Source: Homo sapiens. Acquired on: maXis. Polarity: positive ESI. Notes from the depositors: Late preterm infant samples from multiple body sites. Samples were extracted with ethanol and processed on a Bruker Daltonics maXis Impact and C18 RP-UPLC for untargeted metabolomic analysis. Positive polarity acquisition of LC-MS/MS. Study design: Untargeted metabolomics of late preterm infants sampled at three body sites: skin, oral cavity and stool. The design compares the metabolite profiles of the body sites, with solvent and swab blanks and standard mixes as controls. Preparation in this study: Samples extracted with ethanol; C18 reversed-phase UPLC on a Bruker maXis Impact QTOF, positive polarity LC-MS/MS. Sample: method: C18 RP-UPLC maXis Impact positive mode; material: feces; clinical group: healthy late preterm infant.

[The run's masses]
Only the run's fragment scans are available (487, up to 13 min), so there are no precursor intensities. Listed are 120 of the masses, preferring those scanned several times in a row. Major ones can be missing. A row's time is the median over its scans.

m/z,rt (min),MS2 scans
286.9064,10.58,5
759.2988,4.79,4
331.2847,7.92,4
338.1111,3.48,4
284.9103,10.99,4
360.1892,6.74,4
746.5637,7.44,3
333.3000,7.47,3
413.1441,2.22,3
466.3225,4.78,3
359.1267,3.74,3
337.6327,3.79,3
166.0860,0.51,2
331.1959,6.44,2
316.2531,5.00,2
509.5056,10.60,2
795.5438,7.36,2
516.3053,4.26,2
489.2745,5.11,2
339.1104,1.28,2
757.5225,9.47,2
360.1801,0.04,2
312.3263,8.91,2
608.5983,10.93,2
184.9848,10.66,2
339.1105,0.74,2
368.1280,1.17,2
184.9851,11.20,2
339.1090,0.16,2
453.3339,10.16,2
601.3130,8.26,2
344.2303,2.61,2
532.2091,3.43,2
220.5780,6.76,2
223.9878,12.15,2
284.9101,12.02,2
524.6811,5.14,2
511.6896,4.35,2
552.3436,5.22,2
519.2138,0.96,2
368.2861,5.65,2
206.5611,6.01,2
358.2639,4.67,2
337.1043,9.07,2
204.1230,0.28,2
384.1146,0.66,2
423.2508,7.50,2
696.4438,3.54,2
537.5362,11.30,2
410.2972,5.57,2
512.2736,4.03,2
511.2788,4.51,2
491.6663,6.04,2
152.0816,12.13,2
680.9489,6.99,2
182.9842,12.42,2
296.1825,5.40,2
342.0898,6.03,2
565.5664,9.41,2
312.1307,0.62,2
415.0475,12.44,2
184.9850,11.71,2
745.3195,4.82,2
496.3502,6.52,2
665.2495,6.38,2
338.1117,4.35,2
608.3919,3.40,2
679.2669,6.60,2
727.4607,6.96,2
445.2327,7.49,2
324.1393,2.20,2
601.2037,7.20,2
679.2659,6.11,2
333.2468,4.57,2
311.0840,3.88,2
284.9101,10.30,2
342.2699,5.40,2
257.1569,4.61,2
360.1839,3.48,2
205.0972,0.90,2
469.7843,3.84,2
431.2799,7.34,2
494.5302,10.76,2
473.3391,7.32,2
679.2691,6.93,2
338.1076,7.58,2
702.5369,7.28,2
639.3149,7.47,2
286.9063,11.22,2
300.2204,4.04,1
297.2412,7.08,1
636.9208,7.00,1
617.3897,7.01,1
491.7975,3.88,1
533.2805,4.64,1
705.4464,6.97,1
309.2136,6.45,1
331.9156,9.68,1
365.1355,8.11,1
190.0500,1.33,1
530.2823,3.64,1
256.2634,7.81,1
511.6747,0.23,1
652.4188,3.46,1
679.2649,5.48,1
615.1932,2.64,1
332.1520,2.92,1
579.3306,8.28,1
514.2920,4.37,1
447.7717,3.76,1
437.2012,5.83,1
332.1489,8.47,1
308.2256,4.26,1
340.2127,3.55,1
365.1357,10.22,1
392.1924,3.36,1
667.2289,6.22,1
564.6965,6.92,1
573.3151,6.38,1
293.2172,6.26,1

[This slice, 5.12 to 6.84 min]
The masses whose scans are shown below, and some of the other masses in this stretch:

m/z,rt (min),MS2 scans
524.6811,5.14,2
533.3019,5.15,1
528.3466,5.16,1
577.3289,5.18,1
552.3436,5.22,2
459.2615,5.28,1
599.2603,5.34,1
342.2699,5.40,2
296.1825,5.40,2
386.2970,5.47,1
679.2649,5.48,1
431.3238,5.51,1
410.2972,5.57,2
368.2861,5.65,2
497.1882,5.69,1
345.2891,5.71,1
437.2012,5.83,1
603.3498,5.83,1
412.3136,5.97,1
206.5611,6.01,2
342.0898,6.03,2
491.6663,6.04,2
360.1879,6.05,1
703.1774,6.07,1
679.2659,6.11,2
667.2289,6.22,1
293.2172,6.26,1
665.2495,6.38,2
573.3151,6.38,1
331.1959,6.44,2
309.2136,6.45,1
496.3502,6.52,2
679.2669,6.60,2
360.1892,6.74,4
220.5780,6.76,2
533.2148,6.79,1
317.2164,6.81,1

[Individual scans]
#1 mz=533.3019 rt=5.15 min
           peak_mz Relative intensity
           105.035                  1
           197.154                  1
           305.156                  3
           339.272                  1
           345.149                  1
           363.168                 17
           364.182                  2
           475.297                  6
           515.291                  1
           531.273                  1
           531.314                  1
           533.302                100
Candidate ion formulas, none certain: C32H41N2O5+, score 0.21.

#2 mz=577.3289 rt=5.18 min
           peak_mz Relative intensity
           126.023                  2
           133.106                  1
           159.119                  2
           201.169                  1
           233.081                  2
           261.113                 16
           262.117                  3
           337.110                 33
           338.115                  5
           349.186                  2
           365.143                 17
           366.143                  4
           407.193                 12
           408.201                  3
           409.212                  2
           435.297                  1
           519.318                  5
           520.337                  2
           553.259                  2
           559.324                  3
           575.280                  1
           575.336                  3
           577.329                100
Best ion formula, uncertain: C30H50NaO9+. Another ion of the same compound would help confirm this.

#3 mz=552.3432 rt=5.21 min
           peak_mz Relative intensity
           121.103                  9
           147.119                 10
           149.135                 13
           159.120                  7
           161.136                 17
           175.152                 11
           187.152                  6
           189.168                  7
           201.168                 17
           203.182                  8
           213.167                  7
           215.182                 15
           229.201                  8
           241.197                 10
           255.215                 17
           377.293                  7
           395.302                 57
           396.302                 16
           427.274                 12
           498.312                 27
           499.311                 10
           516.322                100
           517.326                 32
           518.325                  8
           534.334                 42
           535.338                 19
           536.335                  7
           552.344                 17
Best ion formula, uncertain: C30H50NO6S+.

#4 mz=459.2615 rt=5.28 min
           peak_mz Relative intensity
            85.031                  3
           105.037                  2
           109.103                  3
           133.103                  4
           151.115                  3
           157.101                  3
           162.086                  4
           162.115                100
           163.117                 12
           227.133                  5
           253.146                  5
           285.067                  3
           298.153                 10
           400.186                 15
Best ion formula, uncertain: C23H39O9+. This scan alone may not settle the call. Some main peaks are unassigned, so the spectrum may be mixed.

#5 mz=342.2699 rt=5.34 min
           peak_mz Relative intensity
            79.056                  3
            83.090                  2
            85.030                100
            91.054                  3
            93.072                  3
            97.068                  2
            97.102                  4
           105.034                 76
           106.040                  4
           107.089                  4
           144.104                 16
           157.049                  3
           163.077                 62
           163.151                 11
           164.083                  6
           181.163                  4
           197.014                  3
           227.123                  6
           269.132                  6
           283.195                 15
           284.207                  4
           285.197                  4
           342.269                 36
Neutral losses: C3H9N to 283.195. Fragments with one fitting formula: 144.104 C7H14NO2+, 85.030 C4H5O2+.

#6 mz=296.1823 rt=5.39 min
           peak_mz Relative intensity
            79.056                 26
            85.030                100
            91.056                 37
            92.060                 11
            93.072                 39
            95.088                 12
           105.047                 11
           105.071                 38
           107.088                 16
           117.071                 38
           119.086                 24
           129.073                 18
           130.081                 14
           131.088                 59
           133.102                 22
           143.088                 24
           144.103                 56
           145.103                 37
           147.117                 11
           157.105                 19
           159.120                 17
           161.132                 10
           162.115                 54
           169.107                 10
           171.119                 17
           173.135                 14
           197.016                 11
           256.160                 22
Fragments with one fitting formula: 133.102 C10H13+, 85.030 C4H5O2+.

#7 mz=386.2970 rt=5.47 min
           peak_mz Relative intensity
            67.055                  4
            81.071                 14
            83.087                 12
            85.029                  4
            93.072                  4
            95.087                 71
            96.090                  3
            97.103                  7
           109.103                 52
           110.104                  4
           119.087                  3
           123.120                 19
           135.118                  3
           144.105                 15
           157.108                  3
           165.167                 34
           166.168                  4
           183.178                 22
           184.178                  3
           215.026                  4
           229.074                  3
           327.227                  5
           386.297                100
Fragments with one fitting formula: 109.103 C8H13+, 95.087 C7H11+, 85.029 C4H5O2+, 83.087 C6H11+, 81.071 C6H9+, 67.055 C5H7+.

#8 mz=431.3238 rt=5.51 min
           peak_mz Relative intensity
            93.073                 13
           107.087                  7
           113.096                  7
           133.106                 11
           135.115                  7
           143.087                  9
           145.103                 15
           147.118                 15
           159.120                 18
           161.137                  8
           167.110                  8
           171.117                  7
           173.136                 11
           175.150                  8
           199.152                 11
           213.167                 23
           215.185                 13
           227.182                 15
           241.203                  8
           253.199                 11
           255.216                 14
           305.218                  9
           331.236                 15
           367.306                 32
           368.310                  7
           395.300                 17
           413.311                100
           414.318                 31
Neutral losses: H2O to 413.311, 2 H2O to 395.300, CH2O2 + H2O to 367.306. Fragments with one fitting formula: 107.087 C8H11+.

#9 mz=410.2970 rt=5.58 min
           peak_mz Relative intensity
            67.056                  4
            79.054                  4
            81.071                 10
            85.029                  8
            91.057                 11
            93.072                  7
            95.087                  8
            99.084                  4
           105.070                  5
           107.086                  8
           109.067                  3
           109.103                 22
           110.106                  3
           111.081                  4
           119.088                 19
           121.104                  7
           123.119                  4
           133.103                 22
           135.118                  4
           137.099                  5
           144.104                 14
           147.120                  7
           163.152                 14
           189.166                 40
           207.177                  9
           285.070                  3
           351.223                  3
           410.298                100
Fragments with one fitting formula: 135.118 C10H15+, 109.067 C7H9O+, 107.086 C8H11+, 95.087 C7H11+, 85.029 C4H5O2+, 81.071 C6H9+, 67.056 C5H7+.

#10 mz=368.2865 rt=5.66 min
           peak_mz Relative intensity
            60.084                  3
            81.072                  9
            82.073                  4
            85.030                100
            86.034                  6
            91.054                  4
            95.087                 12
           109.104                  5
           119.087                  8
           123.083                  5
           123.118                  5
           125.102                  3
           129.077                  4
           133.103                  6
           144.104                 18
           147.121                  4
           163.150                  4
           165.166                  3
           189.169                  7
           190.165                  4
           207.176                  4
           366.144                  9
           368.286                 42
Fragments with one fitting formula: 95.087 C7H11+, 85.030 C4H5O2+, 81.072 C6H9+.

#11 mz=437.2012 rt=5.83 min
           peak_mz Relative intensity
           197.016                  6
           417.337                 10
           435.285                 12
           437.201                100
Best ion formula, uncertain: C23H30N2NaO5+. Another ion of the same compound would help confirm this.

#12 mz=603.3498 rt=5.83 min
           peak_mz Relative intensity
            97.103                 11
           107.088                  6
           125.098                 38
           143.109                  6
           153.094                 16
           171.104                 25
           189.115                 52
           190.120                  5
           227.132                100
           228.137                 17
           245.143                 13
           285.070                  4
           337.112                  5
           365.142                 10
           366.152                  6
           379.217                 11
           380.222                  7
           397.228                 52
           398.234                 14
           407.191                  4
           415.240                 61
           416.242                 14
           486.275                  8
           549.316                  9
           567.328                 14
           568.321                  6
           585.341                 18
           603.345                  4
Neutral losses: H2O to 585.341, 2 H2O to 567.328. Fragments with one fitting formula: 125.098 C8H13O+, 97.103 C7H13+.

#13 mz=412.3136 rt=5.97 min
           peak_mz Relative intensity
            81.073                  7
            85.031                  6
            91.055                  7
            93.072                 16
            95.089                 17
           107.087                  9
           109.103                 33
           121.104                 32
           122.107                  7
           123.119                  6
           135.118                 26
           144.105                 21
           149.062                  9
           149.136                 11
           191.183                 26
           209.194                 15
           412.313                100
Fragments with one fitting formula: 135.118 C10H15+, 107.087 C8H11+, 93.072 C7H9+.

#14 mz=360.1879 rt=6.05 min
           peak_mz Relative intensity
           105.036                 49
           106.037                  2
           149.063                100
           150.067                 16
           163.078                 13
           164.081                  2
Best ion formula, uncertain: C13H30NO10+. The call may need more than this one scan. Some main peaks are unassigned, so the spectrum may be mixed.

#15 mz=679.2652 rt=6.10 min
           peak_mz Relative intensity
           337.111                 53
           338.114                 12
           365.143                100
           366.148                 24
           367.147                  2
Candidate ion formulas, none certain: C33H43O15+, score 0.20.

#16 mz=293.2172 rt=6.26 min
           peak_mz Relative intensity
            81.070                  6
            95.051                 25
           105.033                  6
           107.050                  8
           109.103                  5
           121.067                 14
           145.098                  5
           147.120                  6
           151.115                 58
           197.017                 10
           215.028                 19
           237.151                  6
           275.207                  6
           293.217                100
Neutral losses: H2O to 275.207.

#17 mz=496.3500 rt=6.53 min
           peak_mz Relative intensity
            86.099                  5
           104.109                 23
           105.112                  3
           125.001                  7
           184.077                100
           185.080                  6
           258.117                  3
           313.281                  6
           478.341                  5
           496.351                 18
Fragments with one fitting formula: 104.109 C5H14NO+. Possible markers: 104.109 (choline).

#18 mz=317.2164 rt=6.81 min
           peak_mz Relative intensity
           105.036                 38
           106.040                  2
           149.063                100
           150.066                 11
Candidate ion formulas, none certain: C17H33O3S+, score 0.08.

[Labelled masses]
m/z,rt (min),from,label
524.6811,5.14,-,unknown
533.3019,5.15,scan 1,unknown
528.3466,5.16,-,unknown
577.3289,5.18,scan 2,tentatively C30H50NaO9+
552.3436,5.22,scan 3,tentatively C30H50NO6S+
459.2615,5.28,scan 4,tentatively C23H39O9+ (the spectrum may be mixed)
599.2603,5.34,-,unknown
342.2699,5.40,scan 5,unknown
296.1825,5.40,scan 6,unknown
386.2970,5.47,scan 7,unknown
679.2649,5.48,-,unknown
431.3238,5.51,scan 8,unknown
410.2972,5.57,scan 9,unknown
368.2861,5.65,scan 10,unknown
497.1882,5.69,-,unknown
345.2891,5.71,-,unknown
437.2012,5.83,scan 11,tentatively C23H30N2NaO5+
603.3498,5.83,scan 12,unknown
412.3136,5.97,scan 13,unknown
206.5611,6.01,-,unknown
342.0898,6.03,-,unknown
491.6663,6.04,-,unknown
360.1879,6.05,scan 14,tentatively C13H30NO10+ (the spectrum may be mixed)
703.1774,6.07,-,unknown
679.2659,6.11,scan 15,unknown
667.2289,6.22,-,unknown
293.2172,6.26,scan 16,unknown
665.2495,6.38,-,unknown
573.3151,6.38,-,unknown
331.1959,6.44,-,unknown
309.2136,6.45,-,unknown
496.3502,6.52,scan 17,unknown
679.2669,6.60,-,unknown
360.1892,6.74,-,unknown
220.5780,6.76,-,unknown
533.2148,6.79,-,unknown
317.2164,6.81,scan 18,unknown